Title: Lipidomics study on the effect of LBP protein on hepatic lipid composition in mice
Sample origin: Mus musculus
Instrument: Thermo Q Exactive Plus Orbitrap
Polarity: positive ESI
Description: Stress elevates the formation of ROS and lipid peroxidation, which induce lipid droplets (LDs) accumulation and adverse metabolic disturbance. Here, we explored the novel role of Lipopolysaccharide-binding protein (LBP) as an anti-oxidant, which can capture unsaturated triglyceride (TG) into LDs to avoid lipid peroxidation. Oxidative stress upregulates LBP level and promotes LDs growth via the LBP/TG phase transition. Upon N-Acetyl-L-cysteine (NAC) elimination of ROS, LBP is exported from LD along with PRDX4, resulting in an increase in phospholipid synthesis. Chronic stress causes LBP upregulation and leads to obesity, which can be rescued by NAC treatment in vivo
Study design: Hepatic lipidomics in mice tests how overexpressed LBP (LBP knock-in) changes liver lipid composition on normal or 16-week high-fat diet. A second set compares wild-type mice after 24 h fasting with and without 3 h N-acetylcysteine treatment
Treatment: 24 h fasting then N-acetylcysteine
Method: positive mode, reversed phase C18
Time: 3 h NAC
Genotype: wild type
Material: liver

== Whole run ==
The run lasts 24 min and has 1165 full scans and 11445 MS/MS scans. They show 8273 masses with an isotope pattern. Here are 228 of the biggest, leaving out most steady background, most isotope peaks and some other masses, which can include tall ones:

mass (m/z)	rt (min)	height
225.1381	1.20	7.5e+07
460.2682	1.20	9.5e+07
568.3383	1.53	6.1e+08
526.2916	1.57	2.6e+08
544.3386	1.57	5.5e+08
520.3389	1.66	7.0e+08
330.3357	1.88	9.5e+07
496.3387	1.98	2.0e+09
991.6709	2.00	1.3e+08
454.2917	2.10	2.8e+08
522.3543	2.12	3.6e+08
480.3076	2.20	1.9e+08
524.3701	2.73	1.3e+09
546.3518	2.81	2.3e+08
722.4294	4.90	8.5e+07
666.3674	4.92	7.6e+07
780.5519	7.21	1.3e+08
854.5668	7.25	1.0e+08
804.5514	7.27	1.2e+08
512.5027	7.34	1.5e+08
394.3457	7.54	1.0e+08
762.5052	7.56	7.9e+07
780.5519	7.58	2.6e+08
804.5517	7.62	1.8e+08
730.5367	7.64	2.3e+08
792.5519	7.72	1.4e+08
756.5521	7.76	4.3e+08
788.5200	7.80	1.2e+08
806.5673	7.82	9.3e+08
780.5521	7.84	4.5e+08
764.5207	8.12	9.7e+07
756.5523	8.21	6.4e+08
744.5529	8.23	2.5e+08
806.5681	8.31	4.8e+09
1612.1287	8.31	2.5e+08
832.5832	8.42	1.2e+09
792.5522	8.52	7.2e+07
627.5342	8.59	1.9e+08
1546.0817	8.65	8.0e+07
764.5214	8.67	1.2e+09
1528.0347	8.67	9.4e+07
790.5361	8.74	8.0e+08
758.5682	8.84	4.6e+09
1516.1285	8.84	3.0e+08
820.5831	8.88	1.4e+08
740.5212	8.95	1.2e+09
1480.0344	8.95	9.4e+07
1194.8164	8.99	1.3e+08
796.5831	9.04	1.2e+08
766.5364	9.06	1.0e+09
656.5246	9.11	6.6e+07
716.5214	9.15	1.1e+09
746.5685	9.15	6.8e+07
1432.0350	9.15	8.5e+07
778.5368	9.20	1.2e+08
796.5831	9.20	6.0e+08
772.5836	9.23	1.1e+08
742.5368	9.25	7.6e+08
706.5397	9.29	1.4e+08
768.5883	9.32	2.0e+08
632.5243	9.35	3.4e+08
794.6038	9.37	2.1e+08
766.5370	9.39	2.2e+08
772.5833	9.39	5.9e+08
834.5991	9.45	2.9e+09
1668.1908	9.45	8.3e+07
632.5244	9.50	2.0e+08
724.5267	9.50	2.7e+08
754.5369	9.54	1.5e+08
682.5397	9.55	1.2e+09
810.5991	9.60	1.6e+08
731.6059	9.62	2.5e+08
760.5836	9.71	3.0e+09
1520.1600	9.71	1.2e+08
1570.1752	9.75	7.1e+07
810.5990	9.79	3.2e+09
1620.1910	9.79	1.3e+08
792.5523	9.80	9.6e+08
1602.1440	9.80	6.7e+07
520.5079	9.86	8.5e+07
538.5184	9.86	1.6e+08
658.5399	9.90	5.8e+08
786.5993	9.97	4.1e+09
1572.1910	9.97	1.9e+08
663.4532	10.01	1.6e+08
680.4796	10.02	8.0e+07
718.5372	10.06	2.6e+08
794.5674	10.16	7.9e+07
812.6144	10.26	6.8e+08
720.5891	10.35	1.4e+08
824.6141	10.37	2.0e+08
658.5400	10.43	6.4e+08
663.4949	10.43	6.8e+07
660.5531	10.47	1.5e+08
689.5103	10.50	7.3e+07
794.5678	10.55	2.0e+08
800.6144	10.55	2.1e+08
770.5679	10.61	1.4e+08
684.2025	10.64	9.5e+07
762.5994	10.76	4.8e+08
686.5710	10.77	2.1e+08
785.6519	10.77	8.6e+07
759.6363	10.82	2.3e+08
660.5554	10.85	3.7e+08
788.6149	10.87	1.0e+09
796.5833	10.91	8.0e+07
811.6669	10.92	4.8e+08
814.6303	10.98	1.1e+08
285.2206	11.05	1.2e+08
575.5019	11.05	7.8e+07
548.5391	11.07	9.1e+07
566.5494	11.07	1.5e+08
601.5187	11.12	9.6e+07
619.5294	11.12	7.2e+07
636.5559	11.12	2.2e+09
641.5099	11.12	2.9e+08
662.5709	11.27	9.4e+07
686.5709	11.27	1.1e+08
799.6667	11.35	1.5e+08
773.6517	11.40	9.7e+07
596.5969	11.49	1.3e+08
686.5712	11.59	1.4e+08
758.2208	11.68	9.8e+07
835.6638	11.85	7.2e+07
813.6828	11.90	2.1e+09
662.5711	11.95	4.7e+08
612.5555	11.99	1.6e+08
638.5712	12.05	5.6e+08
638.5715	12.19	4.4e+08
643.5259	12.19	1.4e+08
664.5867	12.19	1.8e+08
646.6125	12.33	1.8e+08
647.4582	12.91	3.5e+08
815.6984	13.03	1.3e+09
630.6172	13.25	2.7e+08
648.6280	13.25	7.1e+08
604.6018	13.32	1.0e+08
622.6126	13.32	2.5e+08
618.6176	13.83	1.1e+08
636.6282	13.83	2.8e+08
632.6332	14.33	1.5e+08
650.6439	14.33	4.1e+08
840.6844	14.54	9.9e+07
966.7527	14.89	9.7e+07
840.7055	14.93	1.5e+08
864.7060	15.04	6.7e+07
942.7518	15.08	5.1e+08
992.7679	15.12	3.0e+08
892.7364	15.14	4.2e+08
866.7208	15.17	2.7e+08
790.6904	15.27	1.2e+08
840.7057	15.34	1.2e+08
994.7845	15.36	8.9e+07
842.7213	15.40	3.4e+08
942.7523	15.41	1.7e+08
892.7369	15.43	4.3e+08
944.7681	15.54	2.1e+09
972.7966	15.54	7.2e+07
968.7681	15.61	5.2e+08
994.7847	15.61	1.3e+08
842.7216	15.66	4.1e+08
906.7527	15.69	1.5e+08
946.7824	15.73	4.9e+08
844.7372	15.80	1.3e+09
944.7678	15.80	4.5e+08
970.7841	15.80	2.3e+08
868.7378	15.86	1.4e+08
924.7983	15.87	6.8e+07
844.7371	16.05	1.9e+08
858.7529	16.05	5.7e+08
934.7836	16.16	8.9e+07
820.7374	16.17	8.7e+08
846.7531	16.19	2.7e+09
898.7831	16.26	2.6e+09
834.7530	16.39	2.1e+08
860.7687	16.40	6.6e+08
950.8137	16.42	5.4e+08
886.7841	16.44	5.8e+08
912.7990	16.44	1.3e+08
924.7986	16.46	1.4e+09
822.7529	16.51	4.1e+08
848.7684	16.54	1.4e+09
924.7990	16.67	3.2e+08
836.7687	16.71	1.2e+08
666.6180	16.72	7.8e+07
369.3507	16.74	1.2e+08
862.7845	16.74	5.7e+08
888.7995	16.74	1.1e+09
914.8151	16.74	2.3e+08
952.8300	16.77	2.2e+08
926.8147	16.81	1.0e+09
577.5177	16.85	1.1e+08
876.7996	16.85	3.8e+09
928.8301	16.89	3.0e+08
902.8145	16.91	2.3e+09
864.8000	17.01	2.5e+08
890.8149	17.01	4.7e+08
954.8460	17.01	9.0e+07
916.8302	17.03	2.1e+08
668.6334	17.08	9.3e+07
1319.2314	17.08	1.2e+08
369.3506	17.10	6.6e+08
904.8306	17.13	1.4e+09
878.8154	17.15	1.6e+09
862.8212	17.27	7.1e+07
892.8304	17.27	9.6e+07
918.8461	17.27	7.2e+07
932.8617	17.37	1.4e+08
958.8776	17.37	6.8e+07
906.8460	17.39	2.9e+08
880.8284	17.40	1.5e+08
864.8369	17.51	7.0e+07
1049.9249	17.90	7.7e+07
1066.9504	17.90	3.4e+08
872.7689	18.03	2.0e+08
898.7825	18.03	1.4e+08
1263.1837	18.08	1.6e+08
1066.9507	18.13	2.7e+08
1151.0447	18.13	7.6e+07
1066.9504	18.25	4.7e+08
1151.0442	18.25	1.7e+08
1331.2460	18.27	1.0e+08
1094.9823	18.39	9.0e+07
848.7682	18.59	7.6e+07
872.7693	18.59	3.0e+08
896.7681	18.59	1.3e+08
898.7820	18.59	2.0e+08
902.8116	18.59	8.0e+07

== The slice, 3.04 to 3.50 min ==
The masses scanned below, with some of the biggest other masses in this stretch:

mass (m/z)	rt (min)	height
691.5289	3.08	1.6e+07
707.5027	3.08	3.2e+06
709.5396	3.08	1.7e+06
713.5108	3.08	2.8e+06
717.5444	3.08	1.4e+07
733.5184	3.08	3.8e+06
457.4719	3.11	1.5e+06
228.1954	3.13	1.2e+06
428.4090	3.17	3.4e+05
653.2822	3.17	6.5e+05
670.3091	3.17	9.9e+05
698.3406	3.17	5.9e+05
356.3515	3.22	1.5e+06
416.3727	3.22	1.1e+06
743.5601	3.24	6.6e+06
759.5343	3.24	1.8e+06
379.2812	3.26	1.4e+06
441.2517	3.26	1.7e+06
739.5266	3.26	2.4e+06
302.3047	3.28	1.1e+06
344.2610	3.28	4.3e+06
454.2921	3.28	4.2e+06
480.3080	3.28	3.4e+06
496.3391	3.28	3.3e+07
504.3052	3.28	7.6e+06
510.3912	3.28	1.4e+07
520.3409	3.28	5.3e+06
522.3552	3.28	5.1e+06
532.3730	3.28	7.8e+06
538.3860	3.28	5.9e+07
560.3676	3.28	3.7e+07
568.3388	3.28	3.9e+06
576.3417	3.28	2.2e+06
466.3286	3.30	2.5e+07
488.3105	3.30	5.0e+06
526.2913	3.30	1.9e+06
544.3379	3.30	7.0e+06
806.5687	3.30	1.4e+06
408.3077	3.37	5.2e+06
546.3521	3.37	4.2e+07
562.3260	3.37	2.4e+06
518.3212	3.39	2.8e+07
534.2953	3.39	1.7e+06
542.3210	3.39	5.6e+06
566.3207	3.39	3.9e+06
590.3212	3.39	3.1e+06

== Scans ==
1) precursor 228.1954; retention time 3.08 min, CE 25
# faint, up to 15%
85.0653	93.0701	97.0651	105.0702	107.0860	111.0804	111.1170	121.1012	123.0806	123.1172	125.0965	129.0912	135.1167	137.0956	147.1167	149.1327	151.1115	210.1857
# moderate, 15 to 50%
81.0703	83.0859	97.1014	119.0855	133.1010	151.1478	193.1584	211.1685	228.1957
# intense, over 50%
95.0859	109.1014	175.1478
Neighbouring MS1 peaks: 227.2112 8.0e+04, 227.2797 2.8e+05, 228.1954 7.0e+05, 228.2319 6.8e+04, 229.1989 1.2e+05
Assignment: The ion is C13H26NO2+. Class: Fatty Acyls.
Annotated peaks: m/z 228.1957 precursor; m/z 210.1857 C13H24NO+ (loss of H2O); m/z 193.1584 C13H21O+ (loss of H2O + NH3); m/z 175.1478 C13H19+ (loss of 2 H2O + NH3); m/z 151.1478 C11H19+ (loss of C2H7NO2); m/z 151.1115 C10H15O+; m/z 149.1327 C11H17+; m/z 147.1167 C11H15+; m/z 135.1167 C10H15+; m/z 133.1010 C10H13+; m/z 129.0912 C7H13O2+ (loss of C6H13N); m/z 125.0965 C8H13O+; m/z 123.1172 C9H15+; m/z 123.0806 C8H11O+; m/z 121.1012 C9H13+; m/z 119.0855 C9H11+; m/z 111.1170 C8H15+; m/z 111.0804 C7H11O+; m/z 109.1014 C8H13+; m/z 107.0860 C8H11+; m/z 105.0702 C8H9+; m/z 97.1014 C7H13+; m/z 97.0651 C6H9O+; m/z 95.0859 C7H11+; m/z 93.0701 C7H9+; m/z 85.0653 C5H9O+; m/z 83.0859 C6H11+; m/z 81.0703 C6H9+

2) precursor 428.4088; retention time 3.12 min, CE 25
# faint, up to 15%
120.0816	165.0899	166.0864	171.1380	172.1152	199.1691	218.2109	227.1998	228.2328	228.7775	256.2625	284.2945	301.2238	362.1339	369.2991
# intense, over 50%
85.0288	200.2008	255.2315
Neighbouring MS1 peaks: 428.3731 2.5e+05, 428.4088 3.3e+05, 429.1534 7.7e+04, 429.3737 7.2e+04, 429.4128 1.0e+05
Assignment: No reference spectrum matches. Candidate ion formulas, none certain: C26H54NO3+ 0.90. The first would be C26H53NO3 as [M+H]+. Under C26H54NO3+: fragment formulas: 284.2945 C18H38NO+, 255.2315 C16H31O2+, 228.2328 C14H30NO+, 200.2008 C12H26NO+, 199.1691 C12H23O2+, 171.1380 C10H19O2+, 120.0816 C8H10N+, 85.0288 C4H5O2+.

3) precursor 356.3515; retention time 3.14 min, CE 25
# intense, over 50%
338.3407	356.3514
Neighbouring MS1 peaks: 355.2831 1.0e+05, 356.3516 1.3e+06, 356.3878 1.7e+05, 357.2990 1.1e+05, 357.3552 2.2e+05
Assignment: The ion is C22H46NO2+. A better scan would help confirm this.

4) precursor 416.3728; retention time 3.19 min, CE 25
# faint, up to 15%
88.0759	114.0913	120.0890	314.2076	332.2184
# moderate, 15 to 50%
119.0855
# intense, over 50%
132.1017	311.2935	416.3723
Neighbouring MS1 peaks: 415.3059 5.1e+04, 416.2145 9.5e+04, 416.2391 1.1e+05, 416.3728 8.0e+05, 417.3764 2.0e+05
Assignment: Tentatively CCCCCCCCCCCCCCCCCC(=O)OCCN(CCO)CCO or a related isomer (C24H49NO4, [M+H]+). Class: Fatty Acyls. A better scan would help confirm this.
Annotated peaks: m/z 416.3723 precursor; m/z 132.1017 C6H14NO2+; m/z 119.0855 C9H11+; m/z 114.0913 C6H12NO+; m/z 88.0759 C4H10NO+

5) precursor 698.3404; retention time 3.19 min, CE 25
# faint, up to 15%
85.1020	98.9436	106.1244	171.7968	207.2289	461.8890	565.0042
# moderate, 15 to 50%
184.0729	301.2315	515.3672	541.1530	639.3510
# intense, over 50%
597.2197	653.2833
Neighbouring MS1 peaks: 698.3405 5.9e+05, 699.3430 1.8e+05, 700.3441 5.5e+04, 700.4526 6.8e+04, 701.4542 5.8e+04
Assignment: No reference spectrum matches. Candidate ion formulas, none certain: C38H49N3NaO8+ 0.13. Mass differences fit C2H7N to 653.2833. Small ions: 85.1020 C6H13+.

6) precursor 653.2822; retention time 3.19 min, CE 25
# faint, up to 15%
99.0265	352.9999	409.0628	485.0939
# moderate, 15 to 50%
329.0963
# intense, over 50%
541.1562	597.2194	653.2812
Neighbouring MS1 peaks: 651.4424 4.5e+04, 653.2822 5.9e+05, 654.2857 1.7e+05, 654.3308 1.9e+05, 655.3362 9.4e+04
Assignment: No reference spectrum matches. Candidate ion formulas, none certain: C23H50N4O13PS+ 0.21.

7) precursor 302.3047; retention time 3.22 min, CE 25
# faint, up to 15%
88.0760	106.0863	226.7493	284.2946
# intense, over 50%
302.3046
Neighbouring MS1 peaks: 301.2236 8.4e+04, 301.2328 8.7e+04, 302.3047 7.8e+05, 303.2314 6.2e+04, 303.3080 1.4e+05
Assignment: The ion is C18H40NO2+.
Ranked candidates for C18H39NO2 [M+H]+: 2,2'-(Tetradecylimino)diethanol, CCCCCCCCCCCCCCN(CCO)CCO 35%; not listed 65%
Annotated peaks: m/z 302.3046 precursor; m/z 284.2946 C18H38NO+ (loss of H2O); m/z 106.0863 C4H12NO2+; m/z 88.0760 C4H10NO+

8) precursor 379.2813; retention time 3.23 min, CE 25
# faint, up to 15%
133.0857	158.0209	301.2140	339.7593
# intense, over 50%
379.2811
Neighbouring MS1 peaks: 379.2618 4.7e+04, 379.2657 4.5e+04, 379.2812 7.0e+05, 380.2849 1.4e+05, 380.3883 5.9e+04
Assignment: Best ion formula, uncertain: C21H40NaO4+.

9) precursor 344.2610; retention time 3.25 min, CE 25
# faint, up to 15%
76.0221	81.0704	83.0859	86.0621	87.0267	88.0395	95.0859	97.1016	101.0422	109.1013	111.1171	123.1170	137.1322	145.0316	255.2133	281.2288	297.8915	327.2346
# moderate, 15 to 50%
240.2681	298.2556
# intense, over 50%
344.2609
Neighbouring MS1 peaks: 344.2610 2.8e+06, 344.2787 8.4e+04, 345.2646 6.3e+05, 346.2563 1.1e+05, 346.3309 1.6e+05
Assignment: Likely formula C19H37NO2S ([M+H]+, ion C19H38NO2S+). Class: Carboxylic acids and derivatives.
Ranked candidates for C19H37NO2S [M+H]+: CCCCCCCCCCCCCCCC1NC(C(=O)O)CS1 (in silico) 22%; not listed 78%
Annotated peaks: m/z 344.2609 precursor; m/z 327.2346 C19H35O2S+ (loss of NH3); m/z 298.2556 C18H36NS+ (loss of CH2O2); m/z 240.2681 C16H34N+; m/z 145.0316 C6H9O2S+; m/z 137.1322 C10H17+; m/z 123.1170 C9H15+; m/z 111.1171 C8H15+; m/z 109.1013 C8H13+; m/z 101.0422 C5H9S+; m/z 97.1016 C7H13+; m/z 95.0859 C7H11+; m/z 88.0395 C3H6NO2+; m/z 87.0267 C4H7S+; m/z 83.0859 C6H11+; m/z 81.0704 C6H9+; m/z 76.0221 C2H6NS+

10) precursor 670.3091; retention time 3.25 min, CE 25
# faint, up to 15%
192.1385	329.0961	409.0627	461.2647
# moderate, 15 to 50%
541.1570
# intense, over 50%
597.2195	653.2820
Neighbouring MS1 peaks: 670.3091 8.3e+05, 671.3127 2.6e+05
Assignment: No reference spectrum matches. Candidate ion formulas, none certain: C40H46FNO5P+ 0.09.

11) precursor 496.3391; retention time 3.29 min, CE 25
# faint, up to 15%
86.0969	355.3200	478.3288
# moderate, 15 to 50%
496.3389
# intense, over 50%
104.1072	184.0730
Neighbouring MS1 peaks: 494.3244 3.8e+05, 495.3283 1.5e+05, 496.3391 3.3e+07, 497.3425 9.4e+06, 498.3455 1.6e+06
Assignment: The ion is C24H51NO7P+. Class: Glycerophospholipids.
Annotated peaks: m/z 496.3389 precursor; m/z 478.3288 C24H49NO6P+ (loss of H2O); m/z 355.3200 C22H43O3+; m/z 184.0730 C5H15NO4P+; m/z 104.1072 C5H14NO+; m/z 86.0969 C5H12N+

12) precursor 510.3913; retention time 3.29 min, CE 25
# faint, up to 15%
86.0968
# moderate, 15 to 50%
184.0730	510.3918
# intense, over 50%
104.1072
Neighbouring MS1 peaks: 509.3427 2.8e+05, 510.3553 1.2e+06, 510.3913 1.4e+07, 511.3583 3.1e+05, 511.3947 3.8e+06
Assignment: Probably LPC O-18:0, C26H56NO6P, as [M+H]+.
Annotated peaks: m/z 510.3918 precursor; m/z 184.0730 C5H15NO4P+; m/z 104.1072 C5H14NO+; m/z 86.0968 C5H12N+

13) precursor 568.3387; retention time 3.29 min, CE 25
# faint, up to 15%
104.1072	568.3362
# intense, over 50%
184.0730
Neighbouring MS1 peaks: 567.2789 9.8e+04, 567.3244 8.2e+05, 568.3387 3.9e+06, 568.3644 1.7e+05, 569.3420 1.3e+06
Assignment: Probably LPC 22:6, C30H50NO7P, as [M+H]+.
Annotated peaks: m/z 568.3362 precursor; m/z 184.0730 C5H15NO4P+; m/z 104.1072 C5H14NO+

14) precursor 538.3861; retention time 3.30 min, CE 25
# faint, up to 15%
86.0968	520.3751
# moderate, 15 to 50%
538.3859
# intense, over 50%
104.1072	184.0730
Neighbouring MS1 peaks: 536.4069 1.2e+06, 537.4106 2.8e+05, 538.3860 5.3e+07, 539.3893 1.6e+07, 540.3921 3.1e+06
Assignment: [M+H]+ of LPC 19:0, C27H56NO7P (rule-based lipid annotation).
Annotated peaks: m/z 538.3859 precursor; m/z 520.3751 C27H55NO6P+ (loss of H2O); m/z 184.0730 C5H15NO4P+; m/z 104.1072 C5H14NO+; m/z 86.0968 C5H12N+

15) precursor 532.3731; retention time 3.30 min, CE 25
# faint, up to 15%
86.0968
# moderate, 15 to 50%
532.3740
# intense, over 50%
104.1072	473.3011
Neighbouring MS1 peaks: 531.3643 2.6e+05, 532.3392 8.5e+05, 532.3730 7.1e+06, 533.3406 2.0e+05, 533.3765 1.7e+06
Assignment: Appears at about the same time as scan 12, and the two masses fit one molecule, C26H56NO6P, as [M+H]+ there and [M+Na]+ here. Probably PC O-18:0, C26H56NO6P, as [M+Na]+.
Annotated peaks: m/z 532.3740 precursor; m/z 473.3011 C23H47NaO6P+ (loss of C3H9N); m/z 104.1072 C5H14NO+; m/z 86.0968 C5H12N+

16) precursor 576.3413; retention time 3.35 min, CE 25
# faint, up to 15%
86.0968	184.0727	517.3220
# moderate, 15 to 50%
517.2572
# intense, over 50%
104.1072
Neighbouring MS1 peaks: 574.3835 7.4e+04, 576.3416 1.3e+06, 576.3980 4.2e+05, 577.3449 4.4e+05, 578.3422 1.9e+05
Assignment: Comes out with scan 14, and together they fit one molecule, C27H56NO7P, as [M+H]+ there and [M+K]+ here. Tentatively the lipid LPC 19:0 (C27H56NO7P, [M+K]+). Another ion of the same compound would help confirm this.
Annotated peaks: m/z 104.1072 C5H14NO+; m/z 86.0968 C5H12N+

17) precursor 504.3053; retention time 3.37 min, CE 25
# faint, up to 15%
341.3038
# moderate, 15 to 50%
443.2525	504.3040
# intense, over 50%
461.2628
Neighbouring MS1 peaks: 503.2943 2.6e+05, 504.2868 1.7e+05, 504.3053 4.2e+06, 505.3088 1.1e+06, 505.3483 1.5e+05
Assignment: [M+Na]+ of LPE 18:0, C23H48NO7P; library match, given at the level the spectrum supports. Belongs to lysophosphatidylethanolamine.
Annotated peaks: m/z 504.3040 precursor; m/z 461.2628 C21H43NaO7P+ (loss of C2H5N); m/z 443.2525 C21H41NaO6P+ (loss of C2H7NO)

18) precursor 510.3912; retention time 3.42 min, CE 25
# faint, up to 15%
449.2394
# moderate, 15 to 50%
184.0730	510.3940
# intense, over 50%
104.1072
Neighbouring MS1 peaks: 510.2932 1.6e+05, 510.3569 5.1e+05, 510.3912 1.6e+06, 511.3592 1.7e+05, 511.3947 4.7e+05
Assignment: Probably LPC O-18:0, C26H56NO6P, as [M+H]+.
Annotated peaks: m/z 510.3940 precursor; m/z 184.0730 C5H15NO4P+; m/z 104.1072 C5H14NO+

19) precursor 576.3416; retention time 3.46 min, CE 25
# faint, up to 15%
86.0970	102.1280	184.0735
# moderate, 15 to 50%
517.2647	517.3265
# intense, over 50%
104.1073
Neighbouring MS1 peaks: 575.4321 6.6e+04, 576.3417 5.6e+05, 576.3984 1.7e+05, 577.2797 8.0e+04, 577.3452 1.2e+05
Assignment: Elutes with scan 14, and the two masses fit one molecule, C27H56NO7P, as [M+H]+ there and [M+K]+ here. Tentatively the lipid LPC 19:0 (C27H56NO7P, [M+K]+). Another ion of the same compound would help confirm this.
Annotated peaks: m/z 104.1073 C5H14NO+; m/z 102.1280 C6H16N+; m/z 86.0970 C5H12N+

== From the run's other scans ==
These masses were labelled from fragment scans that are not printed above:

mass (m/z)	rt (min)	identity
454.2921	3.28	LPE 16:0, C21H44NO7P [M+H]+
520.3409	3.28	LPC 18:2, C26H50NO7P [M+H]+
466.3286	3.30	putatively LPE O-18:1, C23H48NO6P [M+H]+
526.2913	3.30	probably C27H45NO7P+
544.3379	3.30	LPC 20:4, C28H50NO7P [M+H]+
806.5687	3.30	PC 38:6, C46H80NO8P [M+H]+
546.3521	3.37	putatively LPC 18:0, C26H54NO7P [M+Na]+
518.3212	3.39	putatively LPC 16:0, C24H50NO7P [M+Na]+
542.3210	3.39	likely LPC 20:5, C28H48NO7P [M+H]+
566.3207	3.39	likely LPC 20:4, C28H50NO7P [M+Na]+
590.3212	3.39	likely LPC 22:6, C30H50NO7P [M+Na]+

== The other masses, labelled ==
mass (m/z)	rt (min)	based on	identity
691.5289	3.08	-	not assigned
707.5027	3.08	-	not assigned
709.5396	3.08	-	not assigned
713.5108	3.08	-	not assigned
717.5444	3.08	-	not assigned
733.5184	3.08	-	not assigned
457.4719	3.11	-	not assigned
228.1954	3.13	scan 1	C13H26NO2+
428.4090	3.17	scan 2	not assigned
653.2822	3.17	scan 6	not assigned
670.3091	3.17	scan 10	not assigned
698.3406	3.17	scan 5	not assigned
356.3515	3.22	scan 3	probably C22H46NO2+
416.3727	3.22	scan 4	tentatively CCCCCCCCCCCCCCCCCC(=O)OCCN(CCO)CCO or an isomer, C24H49NO4 [M+H]+, usually a lab contaminant
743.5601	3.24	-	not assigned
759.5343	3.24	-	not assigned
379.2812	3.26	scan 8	tentatively C21H40NaO4+
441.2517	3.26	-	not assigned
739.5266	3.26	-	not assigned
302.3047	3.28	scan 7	C18H40NO2+
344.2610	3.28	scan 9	probably C19H37NO2S [M+H]+
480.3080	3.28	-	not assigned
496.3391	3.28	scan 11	C24H51NO7P+
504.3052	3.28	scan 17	putatively LPE 18:0, C23H48NO7P [M+Na]+
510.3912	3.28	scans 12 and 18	likely LPC O-18:0, C26H56NO6P [M+H]+
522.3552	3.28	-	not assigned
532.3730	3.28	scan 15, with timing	probably [M+Na]+ of the molecule that gives 510.3912 (likely LPC O-18:0)
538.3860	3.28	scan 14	LPC 19:0, C27H56NO7P [M+H]+
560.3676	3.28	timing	probably [M+Na]+ of the molecule that gives 538.3860 (LPC 19:0)
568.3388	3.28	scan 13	likely LPC 22:6, C30H50NO7P [M+H]+
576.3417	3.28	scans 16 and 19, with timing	probably [M+K]+ of the molecule that gives 538.3860 (LPC 19:0)
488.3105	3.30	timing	probably [M+Na]+ of the molecule that gives 466.3286 (putatively LPE O-18:1)
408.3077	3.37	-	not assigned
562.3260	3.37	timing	probably [M+K]+ of the molecule that gives 546.3521 (putatively LPC 18:0)
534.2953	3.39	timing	probably [M+K]+ of the molecule that gives 518.3212 (putatively LPC 16:0)

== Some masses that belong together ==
- At 3.28 min, 3 masses probably come from one molecule, LPC 19:0 (C27H56NO7P): 538.3860 [M+H]+, 560.3676 [M+Na]+ and 576.3417 [M+K]+.
- At 3.28 min, 2 masses probably come from one molecule, likely LPC O-18:0 (C26H56NO6P): 510.3912 [M+H]+ and 532.3730 [M+Na]+.
- At 3.30 min, 2 masses probably come from one molecule, putatively LPE O-18:1 (C23H48NO6P): 466.3286 [M+H]+ and 488.3105 [M+Na]+.
- At 3.37 min, 2 masses probably come from one molecule, putatively LPC 18:0 (C26H54NO7P): 546.3521 [M+Na]+ and 562.3260 [M+K]+.
- At 3.39 min, 2 masses probably come from one molecule, putatively LPC 16:0 (C24H50NO7P): 518.3212 [M+Na]+ and 534.2953 [M+K]+.